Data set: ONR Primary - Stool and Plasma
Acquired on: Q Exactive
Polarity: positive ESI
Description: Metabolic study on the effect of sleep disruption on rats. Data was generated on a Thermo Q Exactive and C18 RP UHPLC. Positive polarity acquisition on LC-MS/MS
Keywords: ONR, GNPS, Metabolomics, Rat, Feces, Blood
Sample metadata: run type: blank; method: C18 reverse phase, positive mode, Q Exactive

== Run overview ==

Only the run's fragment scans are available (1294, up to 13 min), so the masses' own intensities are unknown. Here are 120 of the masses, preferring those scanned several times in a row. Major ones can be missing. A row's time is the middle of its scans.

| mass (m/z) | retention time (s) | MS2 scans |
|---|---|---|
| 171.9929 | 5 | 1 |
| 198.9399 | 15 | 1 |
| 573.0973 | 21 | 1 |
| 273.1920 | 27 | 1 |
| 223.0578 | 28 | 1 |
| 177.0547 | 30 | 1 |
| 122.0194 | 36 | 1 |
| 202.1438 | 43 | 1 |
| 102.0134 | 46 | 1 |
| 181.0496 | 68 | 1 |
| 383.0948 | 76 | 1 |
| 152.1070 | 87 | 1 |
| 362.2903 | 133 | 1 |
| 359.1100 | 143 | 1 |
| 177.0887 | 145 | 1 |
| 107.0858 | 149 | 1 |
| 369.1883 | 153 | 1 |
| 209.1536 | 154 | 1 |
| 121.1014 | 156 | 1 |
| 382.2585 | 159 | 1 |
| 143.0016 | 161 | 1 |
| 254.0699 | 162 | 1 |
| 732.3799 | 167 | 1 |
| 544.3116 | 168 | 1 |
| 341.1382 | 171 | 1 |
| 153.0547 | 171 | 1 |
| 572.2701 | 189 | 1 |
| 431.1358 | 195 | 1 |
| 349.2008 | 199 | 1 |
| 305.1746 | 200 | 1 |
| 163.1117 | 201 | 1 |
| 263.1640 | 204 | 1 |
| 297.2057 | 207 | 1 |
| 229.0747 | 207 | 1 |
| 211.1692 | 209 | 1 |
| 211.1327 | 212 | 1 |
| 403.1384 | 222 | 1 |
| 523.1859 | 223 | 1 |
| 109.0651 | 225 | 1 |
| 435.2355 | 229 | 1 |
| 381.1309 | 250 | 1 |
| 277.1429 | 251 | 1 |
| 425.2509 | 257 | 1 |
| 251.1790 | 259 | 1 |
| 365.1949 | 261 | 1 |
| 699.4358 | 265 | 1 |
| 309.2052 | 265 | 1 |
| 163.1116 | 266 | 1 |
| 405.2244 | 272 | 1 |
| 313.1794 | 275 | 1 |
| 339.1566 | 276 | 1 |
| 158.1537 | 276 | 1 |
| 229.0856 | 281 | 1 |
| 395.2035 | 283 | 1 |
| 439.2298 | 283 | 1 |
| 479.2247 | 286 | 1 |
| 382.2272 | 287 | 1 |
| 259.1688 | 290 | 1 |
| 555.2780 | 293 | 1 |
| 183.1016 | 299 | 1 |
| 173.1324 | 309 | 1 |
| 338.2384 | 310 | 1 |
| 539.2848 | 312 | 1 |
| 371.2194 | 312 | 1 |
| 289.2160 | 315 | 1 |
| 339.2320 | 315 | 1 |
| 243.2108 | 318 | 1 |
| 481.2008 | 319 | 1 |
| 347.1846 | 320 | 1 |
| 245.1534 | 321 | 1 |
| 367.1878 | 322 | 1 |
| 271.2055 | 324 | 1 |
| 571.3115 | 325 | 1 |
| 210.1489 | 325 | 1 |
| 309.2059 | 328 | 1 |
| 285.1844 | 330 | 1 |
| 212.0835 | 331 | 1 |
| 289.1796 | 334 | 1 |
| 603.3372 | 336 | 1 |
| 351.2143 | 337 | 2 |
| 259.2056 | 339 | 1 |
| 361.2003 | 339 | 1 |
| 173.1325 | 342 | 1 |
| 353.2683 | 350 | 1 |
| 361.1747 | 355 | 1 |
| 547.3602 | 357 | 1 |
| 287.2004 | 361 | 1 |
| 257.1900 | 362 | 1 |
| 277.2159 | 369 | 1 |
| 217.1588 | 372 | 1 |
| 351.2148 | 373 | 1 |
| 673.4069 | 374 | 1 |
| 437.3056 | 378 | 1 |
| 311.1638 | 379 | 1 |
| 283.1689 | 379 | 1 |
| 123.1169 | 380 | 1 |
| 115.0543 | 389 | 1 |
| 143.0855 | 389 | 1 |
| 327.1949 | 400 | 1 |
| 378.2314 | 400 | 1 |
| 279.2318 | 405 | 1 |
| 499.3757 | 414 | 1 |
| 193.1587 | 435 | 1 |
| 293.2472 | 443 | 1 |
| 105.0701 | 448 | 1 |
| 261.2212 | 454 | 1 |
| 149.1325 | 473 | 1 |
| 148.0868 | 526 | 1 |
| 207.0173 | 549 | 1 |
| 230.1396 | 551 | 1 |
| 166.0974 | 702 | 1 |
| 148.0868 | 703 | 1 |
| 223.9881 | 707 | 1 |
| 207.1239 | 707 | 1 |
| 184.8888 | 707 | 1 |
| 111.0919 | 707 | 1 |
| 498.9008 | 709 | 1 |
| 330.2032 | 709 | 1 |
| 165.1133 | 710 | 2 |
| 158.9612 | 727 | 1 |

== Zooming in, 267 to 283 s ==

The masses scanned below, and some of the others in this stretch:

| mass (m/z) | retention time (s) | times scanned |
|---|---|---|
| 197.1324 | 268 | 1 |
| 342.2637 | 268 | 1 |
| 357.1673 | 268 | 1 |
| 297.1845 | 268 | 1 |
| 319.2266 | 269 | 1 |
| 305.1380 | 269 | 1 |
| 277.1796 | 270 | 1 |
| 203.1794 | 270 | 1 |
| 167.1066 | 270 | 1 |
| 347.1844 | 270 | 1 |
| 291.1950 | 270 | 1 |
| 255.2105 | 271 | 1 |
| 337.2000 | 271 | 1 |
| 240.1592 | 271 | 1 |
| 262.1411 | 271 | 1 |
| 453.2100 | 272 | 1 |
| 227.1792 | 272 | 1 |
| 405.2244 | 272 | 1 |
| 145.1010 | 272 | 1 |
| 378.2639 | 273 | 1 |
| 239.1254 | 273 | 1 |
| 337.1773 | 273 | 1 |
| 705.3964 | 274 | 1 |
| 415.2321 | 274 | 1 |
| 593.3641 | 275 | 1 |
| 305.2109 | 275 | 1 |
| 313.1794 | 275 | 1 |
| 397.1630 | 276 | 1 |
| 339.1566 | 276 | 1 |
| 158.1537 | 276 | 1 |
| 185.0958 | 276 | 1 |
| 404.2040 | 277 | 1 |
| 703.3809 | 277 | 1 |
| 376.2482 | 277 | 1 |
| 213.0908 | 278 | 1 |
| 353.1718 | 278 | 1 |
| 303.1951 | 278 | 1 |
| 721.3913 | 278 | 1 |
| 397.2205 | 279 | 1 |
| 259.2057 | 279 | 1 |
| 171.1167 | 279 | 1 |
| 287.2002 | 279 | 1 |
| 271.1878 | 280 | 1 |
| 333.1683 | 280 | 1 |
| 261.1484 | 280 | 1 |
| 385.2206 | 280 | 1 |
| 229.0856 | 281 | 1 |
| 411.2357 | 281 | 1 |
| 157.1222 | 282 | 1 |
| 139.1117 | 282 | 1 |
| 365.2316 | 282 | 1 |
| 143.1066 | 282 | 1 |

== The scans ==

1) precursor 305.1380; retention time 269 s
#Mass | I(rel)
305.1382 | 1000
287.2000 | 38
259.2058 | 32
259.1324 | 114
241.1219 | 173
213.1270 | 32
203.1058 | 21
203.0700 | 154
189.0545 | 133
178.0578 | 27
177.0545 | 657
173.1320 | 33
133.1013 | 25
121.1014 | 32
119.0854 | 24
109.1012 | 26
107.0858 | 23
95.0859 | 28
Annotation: Ion C17H21O5+, likely [M+H]+ of C17H20O5; structure open. Estimated probability 0.90.
Candidates for C17H20O5 [M+H]+, with the chance of each: CC1(C(=O)O)CCCC2(C)c3ccc(O)c(O)c3C(=O)CC12 (in silico), p=0.07; CC1(C(=O)O)CCCC2(C)c3cc(O)c(O)cc3C(=O)CC12 (in silico), p=0.05; not listed, p=0.88
Peaks: m/z 95.0859 C7H11+; m/z 121.1014 C9H13+; m/z 173.1320 C13H17+; m/z 177.0545 C10H9O3+; m/z 189.0545 C11H9O3+; m/z 203.0700 C12H11O3+; m/z 213.1270 C15H17O+ loss of C2H4O4; m/z 241.1219 C16H17O2+ loss of CH2O2 + H2O; m/z 259.1324 C16H19O3+ loss of CH2O2; m/z 305.1382 precursor

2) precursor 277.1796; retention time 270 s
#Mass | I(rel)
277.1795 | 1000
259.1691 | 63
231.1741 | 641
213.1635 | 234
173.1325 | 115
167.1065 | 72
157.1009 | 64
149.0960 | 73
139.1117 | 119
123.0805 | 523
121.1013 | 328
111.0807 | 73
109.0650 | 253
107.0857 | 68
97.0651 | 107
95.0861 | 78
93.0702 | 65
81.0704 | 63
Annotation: Ion formula C17H25O3+; adduct and structure open. Estimated probability 1.00.
Peaks: m/z 81.0704 C6H9+; m/z 93.0702 C7H9+; m/z 95.0861 C7H11+; m/z 97.0651 C6H9O+; m/z 107.0857 C8H11+; m/z 109.0650 C7H9O+; m/z 111.0807 C7H11O+; m/z 121.1013 C9H13+; m/z 123.0805 C8H11O+; m/z 139.1117 C9H15O+; m/z 149.0960 C10H13O+; m/z 157.1009 C12H13+; m/z 167.1065 C10H15O2+; m/z 173.1325 C13H17+; m/z 213.1635 C16H21+ loss of CH2O2 + H2O; m/z 231.1741 C16H23O+ loss of CH2O2; m/z 259.1691 C17H23O2+ loss of H2O; m/z 277.1795 precursor

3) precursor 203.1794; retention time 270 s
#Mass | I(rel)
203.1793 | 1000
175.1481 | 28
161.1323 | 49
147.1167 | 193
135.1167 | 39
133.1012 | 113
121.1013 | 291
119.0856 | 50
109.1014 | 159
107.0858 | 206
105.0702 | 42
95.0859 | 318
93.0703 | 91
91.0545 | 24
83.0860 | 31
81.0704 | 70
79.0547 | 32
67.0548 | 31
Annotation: Ion formula C15H23+; adduct and structure open. Estimated probability 1.00.
Peaks: m/z 67.0548 C5H7+; m/z 79.0547 C6H7+; m/z 81.0704 C6H9+; m/z 83.0860 C6H11+; m/z 91.0545 C7H7+; m/z 93.0703 C7H9+; m/z 95.0859 C7H11+; m/z 105.0702 C8H9+ loss of C7H14; m/z 107.0858 C8H11+ loss of C7H12; m/z 109.1014 C8H13+ loss of C7H10; m/z 119.0856 C9H11+ loss of C6H12; m/z 121.1013 C9H13+ loss of C6H10; m/z 133.1012 C10H13+ loss of C5H10; m/z 135.1167 C10H15+ loss of C5H8; m/z 147.1167 C11H15+ loss of C4H8; m/z 161.1323 C12H17+ loss of C3H6; m/z 175.1481 C13H19+ loss of C2H4; m/z 203.1793 precursor

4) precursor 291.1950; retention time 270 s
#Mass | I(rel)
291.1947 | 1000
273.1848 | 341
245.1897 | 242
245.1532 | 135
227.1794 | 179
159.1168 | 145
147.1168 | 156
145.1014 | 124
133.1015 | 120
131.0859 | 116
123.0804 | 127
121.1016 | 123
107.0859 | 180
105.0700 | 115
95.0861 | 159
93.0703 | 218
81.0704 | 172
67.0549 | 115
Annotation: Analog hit: FA 18:2;O3 | [M+H-2H2O]+ | delta -2.0157 | -H2. (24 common, 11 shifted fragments) Ion formula C18H27O3+. The scaffold is a hypothesis.
Peaks: m/z 67.0549 C5H7+; m/z 81.0704 C6H9+; m/z 93.0703 C7H9+; m/z 95.0861 C7H11+; m/z 105.0700 C8H9+; m/z 107.0859 C8H11+; m/z 121.1016 C9H13+; m/z 123.0804 C8H11O+; m/z 131.0859 C10H11+; m/z 133.1015 C10H13+; m/z 145.1014 C11H13+; m/z 147.1168 C11H15+; m/z 159.1168 C12H15+; m/z 227.1794 C17H23+ loss of CH2O2 + H2O; m/z 245.1897 C17H25O+ loss of CH2O2; m/z 273.1848 C18H25O2+ loss of H2O; m/z 291.1947 precursor

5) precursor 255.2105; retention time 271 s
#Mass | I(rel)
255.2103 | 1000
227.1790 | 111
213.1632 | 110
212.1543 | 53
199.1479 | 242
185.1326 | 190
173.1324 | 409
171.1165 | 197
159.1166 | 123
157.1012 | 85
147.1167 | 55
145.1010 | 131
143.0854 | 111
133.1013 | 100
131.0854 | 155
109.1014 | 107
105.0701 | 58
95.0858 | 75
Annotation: Ion formula C19H27+; adduct and structure open. Estimated probability 1.00.
Peaks: m/z 95.0858 C7H11+; m/z 105.0701 C8H9+; m/z 109.1014 C8H13+; m/z 131.0854 C10H11+; m/z 133.1013 C10H13+; m/z 143.0854 C11H11+; m/z 145.1010 C11H13+; m/z 147.1167 C11H15+; m/z 157.1012 C12H13+ loss of C7H14; m/z 159.1166 C12H15+ loss of C7H12; m/z 171.1165 C13H15+ loss of C6H12; m/z 173.1324 C13H17+ loss of C6H10; m/z 185.1326 C14H17+ loss of C5H10; m/z 199.1479 C15H19+ loss of C4H8; m/z 213.1632 C16H21+ loss of C3H6; m/z 227.1790 C17H23+ loss of C2H4; m/z 255.2103 precursor

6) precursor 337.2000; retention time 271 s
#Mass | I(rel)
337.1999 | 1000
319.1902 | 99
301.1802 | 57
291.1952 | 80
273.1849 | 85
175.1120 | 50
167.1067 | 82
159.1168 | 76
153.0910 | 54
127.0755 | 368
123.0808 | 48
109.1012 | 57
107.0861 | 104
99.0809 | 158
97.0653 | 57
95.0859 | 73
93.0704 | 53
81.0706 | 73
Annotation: Ion formula C19H29O5+; adduct and structure open. Estimated probability 0.94.
Peaks: m/z 81.0706 C6H9+; m/z 93.0704 C7H9+; m/z 95.0859 C7H11+; m/z 97.0653 C6H9O+; m/z 99.0809 C6H11O+; m/z 107.0861 C8H11+; m/z 109.1012 C8H13+; m/z 123.0808 C8H11O+; m/z 127.0755 C7H11O2+; m/z 153.0910 C9H13O2+; m/z 159.1168 C12H15+; m/z 167.1067 C10H15O2+; m/z 175.1120 C12H15O+; m/z 273.1849 C18H25O2+ loss of CH2O2 + H2O; m/z 291.1952 C18H27O3+ loss of CH2O2; m/z 301.1802 C19H25O3+ loss of 2 H2O; m/z 319.1902 C19H27O4+ loss of H2O; m/z 337.1999 precursor

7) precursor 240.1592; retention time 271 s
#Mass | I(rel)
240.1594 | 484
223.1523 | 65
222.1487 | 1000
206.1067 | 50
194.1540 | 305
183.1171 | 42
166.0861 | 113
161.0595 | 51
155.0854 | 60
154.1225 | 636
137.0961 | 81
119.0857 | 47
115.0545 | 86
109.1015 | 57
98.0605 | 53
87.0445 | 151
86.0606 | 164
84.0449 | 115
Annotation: Ion C13H22NO3+, likely [M+H]+ of C13H21NO3; structure open. Estimated probability 0.78.
Peaks: m/z 84.0449 C4H6NO+; m/z 86.0606 C4H8NO+; m/z 87.0445 C4H7O2+; m/z 98.0605 C5H8NO+; m/z 109.1015 C8H13+; m/z 115.0545 C9H7+; m/z 119.0857 C9H11+; m/z 137.0961 C9H13O+; m/z 154.1225 C9H16NO+ loss of C4H6O2; m/z 155.0854 C12H11+; m/z 166.0861 C9H12NO2+ loss of C4H10O; m/z 194.1540 C12H20NO+ loss of CH2O2; m/z 222.1487 C13H20NO2+ loss of H2O; m/z 240.1594 precursor

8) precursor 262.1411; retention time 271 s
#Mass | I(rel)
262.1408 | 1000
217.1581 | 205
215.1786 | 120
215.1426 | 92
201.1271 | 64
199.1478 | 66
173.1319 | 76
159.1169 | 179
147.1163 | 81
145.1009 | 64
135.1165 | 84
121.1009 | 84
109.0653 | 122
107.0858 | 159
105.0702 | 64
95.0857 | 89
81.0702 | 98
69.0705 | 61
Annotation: Appears at about the same time as scan 7, and together they fit one molecule, C13H21NO3, as [M+H]+ there and [M+Na]+ here. So this ion is probably C13H21NNaO3+.
Peaks: m/z 69.0705 C5H9+; m/z 81.0702 C6H9+; m/z 95.0857 C7H11+; m/z 105.0702 C8H9+; m/z 107.0858 C8H11+; m/z 109.0653 C7H9O+; m/z 121.1009 C9H13+; m/z 135.1165 C10H15+; m/z 145.1009 C11H13+; m/z 147.1163 C11H15+; m/z 159.1169 C12H15+; m/z 173.1319 C13H17+; m/z 262.1408 precursor

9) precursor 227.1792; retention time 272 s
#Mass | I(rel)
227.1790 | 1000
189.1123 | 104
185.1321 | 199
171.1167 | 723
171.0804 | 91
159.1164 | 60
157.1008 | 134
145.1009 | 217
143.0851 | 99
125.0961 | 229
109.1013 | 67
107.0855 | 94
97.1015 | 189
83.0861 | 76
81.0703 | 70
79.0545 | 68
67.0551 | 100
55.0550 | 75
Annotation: Ion formula C17H23+; adduct and structure open. Estimated probability 1.00.
Peaks: m/z 55.0550 C4H7+; m/z 67.0551 C5H7+; m/z 79.0545 C6H7+; m/z 81.0703 C6H9+; m/z 83.0861 C6H11+; m/z 97.1015 C7H13+; m/z 107.0855 C8H11+; m/z 109.1013 C8H13+; m/z 143.0851 C11H11+ loss of C6H12; m/z 145.1009 C11H13+ loss of C6H10; m/z 157.1008 C12H13+ loss of C5H10; m/z 159.1164 C12H15+ loss of C5H8; m/z 171.1167 C13H15+ loss of C4H8; m/z 185.1321 C14H17+ loss of C3H6; m/z 227.1790 precursor

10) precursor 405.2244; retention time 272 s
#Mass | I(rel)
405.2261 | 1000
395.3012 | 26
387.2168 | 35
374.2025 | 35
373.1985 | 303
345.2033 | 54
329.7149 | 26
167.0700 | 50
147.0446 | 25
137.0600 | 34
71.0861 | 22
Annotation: Ion C21H34NaO6+, likely [M+Na]+ of C21H34O6; structure open. Estimated probability 0.95.
Peaks: m/z 71.0861 C5H11+; m/z 137.0600 C8H9O2+; m/z 147.0446 C9H7O2+; m/z 167.0700 C9H11O3+; m/z 345.2033 C19H30NaO4+ loss of C2H4O2; m/z 373.1985 C20H30NaO5+ loss of CH4O; m/z 405.2261 precursor

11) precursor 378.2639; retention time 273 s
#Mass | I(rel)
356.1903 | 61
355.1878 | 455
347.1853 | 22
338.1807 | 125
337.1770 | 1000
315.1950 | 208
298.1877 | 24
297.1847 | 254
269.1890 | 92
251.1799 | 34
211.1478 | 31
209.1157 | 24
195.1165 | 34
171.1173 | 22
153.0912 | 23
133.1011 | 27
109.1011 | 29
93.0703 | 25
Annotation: Ion C22H36NO4+, likely [M+NH4]+ of C22H32O4; structure open. Much of the strong signal is not assigned to this ion.

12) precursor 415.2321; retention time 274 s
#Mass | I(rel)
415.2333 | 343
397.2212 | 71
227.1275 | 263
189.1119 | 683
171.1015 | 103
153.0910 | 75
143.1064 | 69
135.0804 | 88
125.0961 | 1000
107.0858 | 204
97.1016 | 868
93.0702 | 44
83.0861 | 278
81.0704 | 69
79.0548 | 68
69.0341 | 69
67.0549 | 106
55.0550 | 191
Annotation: Ion formula C21H35O8+; adduct and structure open. Estimated probability 0.94.
Peaks: m/z 55.0550 C4H7+; m/z 67.0549 C5H7+; m/z 69.0341 C4H5O+; m/z 79.0548 C6H7+; m/z 81.0704 C6H9+; m/z 83.0861 C6H11+; m/z 93.0702 C7H9+; m/z 97.1016 C7H13+; m/z 107.0858 C8H11+; m/z 125.0961 C8H13O+; m/z 135.0804 C9H11O+; m/z 143.1064 C8H15O2+; m/z 153.0910 C9H13O2+; m/z 171.1015 C9H15O3+; m/z 189.1119 C9H17O4+; m/z 227.1275 C12H19O4+; m/z 415.2333 precursor

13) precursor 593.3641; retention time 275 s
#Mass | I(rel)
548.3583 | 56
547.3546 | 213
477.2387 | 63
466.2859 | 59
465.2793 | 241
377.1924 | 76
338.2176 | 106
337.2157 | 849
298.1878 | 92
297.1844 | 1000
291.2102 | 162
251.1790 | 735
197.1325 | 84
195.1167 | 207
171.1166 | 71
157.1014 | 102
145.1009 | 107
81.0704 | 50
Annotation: The ion at 297.1844 would be the monomer if this is a proton-bound dimer. By mass alone: 171.1166 C13H15+, 157.1014 C12H13+, 81.0704 C6H9+. Formula: undetermined. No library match.

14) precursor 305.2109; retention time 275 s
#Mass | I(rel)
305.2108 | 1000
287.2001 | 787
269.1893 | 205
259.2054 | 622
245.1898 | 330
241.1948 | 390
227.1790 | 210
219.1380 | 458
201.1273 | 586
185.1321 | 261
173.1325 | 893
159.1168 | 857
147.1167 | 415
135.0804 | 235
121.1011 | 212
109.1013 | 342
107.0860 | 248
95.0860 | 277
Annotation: Ion C19H29O3+, likely [M+H]+ of C19H28O3; structure open. Estimated probability 0.85.
Peaks: m/z 95.0860 C7H11+; m/z 107.0860 C8H11+; m/z 109.1013 C8H13+; m/z 121.1011 C9H13+; m/z 135.0804 C9H11O+; m/z 147.1167 C11H15+; m/z 159.1168 C12H15+; m/z 173.1325 C13H17+; m/z 185.1321 C14H17+; m/z 201.1273 C14H17O+; m/z 219.1380 C14H19O2+ loss of C5H10O; m/z 227.1790 C17H23+ loss of C2H6O3; m/z 241.1948 C18H25+ loss of CH2O2 + H2O; m/z 245.1898 C17H25O+ loss of C2H4O2; m/z 259.2054 C18H27O+ loss of CH2O2; m/z 287.2001 C19H27O2+ loss of H2O; m/z 305.2108 precursor

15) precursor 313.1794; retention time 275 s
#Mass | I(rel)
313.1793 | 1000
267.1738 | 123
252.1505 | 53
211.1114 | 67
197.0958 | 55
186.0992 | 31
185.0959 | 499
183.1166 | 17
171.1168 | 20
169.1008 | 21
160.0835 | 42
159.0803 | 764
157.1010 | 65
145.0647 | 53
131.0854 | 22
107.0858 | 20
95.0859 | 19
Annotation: Ion formula C20H25O3+; adduct and structure open. Estimated probability 1.00. Likely class: Prenol lipids.
Peaks: m/z 145.0647 C10H9O+; m/z 157.1010 C12H13+; m/z 159.0803 C11H11O+; m/z 185.0959 C13H13O+; m/z 197.0958 C14H13O+; m/z 211.1114 C15H15O+; m/z 267.1738 C19H23O+ loss of CH2O2; m/z 313.1793 precursor

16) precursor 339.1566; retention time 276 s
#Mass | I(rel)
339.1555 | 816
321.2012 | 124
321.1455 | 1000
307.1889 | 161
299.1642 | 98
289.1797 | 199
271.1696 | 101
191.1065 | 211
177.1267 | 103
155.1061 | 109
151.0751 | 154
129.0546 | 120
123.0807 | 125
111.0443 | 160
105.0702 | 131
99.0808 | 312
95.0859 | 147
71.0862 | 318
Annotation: Neutral losses: H2O to 321.1455. By mass alone: 129.0546 C6H9O3+, 123.0807 C8H11O+, 111.0443 C6H7O2+, 105.0702 C8H9+, 99.0808 C6H11O+, 95.0859 C7H11+. Formula: undetermined. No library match.

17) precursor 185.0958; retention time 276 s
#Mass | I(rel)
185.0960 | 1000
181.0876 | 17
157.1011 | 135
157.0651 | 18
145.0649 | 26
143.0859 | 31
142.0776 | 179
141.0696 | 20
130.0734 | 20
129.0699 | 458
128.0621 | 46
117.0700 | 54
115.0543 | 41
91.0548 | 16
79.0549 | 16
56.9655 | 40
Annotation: Ion formula C13H13O+; adduct and structure open. Estimated probability 1.00.
Peaks: m/z 115.0543 C9H7+ loss of C4H6O; m/z 117.0700 C9H9+ loss of C4H4O; m/z 128.0621 C10H8+•; m/z 129.0699 C10H9+ loss of C3H4O; m/z 141.0696 C11H9+ loss of C2H4O; m/z 142.0776 C11H10+•; m/z 143.0859 C11H11+ loss of C2H2O; m/z 145.0649 C10H9O+ loss of C3H4; m/z 157.1011 C12H13+ loss of CO; m/z 185.0960 precursor

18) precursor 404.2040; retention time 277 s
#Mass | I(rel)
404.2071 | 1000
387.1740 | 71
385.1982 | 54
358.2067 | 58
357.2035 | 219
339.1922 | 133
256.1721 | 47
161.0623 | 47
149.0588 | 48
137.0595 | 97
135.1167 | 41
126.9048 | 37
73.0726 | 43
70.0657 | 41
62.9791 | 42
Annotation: Ion formula probably C20H31NNaO6+.

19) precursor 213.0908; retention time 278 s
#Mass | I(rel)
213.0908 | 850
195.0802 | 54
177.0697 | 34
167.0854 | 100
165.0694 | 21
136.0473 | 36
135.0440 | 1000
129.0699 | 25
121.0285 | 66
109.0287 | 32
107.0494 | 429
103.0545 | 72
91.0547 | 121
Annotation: Ion formula C14H13O2+; adduct and structure open. Estimated probability 1.00. Likely class: Stilbenes.
Peaks: m/z 91.0547 C7H7+; m/z 103.0545 C8H7+; m/z 107.0494 C7H7O+; m/z 121.0285 C7H5O2+ loss of C7H8; m/z 135.0440 C8H7O2+ loss of C6H6; m/z 167.0854 C13H11+ loss of CH2O2; m/z 195.0802 C14H11O+ loss of H2O; m/z 213.0908 precursor

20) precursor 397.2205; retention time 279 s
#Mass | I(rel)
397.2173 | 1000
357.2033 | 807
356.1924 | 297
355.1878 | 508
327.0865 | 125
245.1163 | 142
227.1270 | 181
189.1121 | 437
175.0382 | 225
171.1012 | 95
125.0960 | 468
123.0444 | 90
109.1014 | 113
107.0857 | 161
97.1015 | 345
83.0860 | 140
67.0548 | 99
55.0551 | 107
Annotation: By mass alone: 125.0960 C8H13O+, 123.0444 C7H7O2+, 109.1014 C8H13+, 107.0857 C8H11+, 97.1015 C7H13+, 83.0860 C6H11+, 67.0548 C5H7+. Formula: undetermined. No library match.

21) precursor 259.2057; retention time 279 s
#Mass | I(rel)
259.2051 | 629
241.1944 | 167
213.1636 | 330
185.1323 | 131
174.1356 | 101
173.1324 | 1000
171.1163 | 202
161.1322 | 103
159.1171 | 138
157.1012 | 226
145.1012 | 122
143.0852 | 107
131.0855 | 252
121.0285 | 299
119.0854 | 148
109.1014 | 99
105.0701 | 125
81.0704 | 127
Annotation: Ion formula C18H27O+; adduct and structure open. Estimated probability 1.00.
Peaks: m/z 81.0704 C6H9+; m/z 105.0701 C8H9+; m/z 109.1014 C8H13+; m/z 119.0854 C9H11+; m/z 131.0855 C10H11+; m/z 143.0852 C11H11+; m/z 145.1012 C11H13+; m/z 157.1012 C12H13+; m/z 159.1171 C12H15+; m/z 161.1322 C12H17+ loss of C6H10O; m/z 171.1163 C13H15+ loss of C5H12O; m/z 173.1324 C13H17+ loss of C5H10O; m/z 185.1323 C14H17+ loss of C4H10O; m/z 213.1636 C16H21+ loss of C2H6O; m/z 259.2051 precursor

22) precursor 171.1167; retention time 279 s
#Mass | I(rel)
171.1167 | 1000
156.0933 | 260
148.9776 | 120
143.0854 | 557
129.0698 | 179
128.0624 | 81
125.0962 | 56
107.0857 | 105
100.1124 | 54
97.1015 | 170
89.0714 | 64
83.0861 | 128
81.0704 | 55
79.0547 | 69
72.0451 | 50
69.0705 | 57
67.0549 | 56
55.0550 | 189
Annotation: Ion formula C13H15+; adduct and structure open. Estimated probability 0.95.
Peaks: m/z 55.0550 C4H7+; m/z 67.0549 C5H7+; m/z 69.0705 C5H9+; m/z 79.0547 C6H7+ loss of C7H8; m/z 81.0704 C6H9+ loss of C7H6; m/z 83.0861 C6H11+ loss of C7H4; m/z 107.0857 C8H11+ loss of C5H4; m/z 128.0624 C10H8+•; m/z 129.0698 C10H9+ loss of C3H6; m/z 143.0854 C11H11+ loss of C2H4; m/z 156.0933 C12H12+•; m/z 171.1167 precursor

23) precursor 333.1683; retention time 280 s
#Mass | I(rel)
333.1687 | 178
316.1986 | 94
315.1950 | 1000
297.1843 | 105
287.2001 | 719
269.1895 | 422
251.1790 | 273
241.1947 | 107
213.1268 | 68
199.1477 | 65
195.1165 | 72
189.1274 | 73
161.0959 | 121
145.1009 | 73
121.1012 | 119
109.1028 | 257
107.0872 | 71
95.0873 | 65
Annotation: By mass alone: 161.0959 C11H13O+, 121.1012 C9H13+. Formula: undetermined. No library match.

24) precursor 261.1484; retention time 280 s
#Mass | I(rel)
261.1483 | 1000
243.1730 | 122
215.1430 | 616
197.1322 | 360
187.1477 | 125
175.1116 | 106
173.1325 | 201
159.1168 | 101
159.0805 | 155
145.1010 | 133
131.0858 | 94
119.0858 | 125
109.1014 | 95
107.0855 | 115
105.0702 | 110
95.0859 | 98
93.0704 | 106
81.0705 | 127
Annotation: Ion C16H21O3+, likely [M+H]+ of C16H20O3; structure open. Estimated probability 0.78.
Peaks: m/z 81.0705 C6H9+; m/z 93.0704 C7H9+; m/z 95.0859 C7H11+; m/z 105.0702 C8H9+; m/z 107.0855 C8H11+; m/z 109.1014 C8H13+; m/z 119.0858 C9H11+; m/z 131.0858 C10H11+; m/z 145.1010 C11H13+; m/z 159.0805 C11H11O+; m/z 159.1168 C12H15+; m/z 173.1325 C13H17+ loss of C3H4O3; m/z 175.1116 C12H15O+ loss of C4H6O2; m/z 187.1477 C14H19+ loss of C2H2O3; m/z 197.1322 C15H17+ loss of CH2O2 + H2O; m/z 215.1430 C15H19O+ loss of CH2O2; m/z 261.1483 precursor

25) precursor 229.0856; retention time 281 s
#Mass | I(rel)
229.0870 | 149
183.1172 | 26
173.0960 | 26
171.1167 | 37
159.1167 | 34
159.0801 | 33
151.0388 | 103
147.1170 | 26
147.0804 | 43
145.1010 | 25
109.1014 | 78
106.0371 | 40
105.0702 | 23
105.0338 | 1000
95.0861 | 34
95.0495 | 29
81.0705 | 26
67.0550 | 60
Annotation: Ion C14H13O3+, likely [M+H]+ of C14H12O3; structure open. Estimated probability 0.98.
Peaks: m/z 67.0550 C5H7+; m/z 105.0338 C7H5O+; m/z 147.0804 C10H11O+ loss of C4H2O2; m/z 151.0388 C8H7O3+ loss of C6H6; m/z 229.0870 precursor

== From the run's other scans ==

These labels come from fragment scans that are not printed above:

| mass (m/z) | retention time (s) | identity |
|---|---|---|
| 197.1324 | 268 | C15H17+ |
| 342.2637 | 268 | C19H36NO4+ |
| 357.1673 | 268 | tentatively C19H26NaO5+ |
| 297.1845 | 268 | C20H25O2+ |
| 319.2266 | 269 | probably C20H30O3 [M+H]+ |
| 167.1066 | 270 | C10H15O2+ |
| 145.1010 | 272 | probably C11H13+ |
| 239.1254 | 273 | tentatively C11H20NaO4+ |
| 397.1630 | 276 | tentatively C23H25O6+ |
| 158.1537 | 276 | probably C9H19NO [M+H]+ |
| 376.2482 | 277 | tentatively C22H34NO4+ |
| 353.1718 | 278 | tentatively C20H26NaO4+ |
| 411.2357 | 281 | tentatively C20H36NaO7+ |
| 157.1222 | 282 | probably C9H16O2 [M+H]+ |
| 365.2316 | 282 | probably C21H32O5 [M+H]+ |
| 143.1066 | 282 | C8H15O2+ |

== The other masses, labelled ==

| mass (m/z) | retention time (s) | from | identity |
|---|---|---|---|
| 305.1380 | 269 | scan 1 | probably C17H20O5 [M+H]+ |
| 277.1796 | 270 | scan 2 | C17H25O3+ |
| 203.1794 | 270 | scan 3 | C15H23+ |
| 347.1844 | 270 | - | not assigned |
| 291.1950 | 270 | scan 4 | C18H27O3+ |
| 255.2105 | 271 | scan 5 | C19H27+ |
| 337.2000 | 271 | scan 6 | C19H29O5+ |
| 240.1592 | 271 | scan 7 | probably C13H21NO3 [M+H]+ |
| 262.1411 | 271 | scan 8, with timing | probably [M+Na]+ of the molecule that gives 240.1592 (C13H21NO3) |
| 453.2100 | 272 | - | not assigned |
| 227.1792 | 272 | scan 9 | C17H23+ |
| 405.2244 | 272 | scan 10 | probably C21H34O6 [M+Na]+ |
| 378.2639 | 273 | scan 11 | probably C22H32O4 [M+NH4]+ (the spectrum may be mixed) |
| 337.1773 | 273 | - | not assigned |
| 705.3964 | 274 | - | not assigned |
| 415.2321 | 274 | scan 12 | C21H35O8+ |
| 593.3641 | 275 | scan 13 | not assigned |
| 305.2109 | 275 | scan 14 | probably C19H28O3 [M+H]+ |
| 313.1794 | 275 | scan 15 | C20H25O3+ |
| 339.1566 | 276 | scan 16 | not assigned |
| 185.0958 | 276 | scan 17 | C13H13O+ |
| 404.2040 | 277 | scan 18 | tentatively C20H31NNaO6+ |
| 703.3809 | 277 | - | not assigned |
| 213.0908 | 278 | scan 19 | C14H13O2+ |
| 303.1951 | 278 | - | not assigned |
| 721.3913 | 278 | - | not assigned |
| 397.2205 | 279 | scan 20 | not assigned |
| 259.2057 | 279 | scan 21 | C18H27O+ |
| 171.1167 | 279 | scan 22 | C13H15+ |
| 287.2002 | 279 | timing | probably [M+H-H2O]+ of the molecule that gives 305.2109 (C19H28O3) |
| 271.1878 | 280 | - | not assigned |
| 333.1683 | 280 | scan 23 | not assigned |
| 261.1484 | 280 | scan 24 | probably C16H20O3 [M+H]+ |
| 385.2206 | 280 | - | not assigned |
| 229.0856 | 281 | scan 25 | probably C14H12O3 [M+H]+ |
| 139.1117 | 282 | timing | probably [M+H-H2O]+ of the molecule that gives 157.1222 (C9H16O2) |

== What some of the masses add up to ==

- At 271 s, 2 masses probably come from one molecule, C13H21NO3: 240.1592 [M+H]+ and 262.1411 [M+Na]+.
- At 275 s, 2 masses probably come from one molecule, C19H28O3: 305.2109 [M+H]+ and 287.2002 [M+H-H2O]+.
- At 282 s, 2 masses probably come from one molecule, C9H16O2: 157.1222 [M+H]+ and 139.1117 [M+H-H2O]+.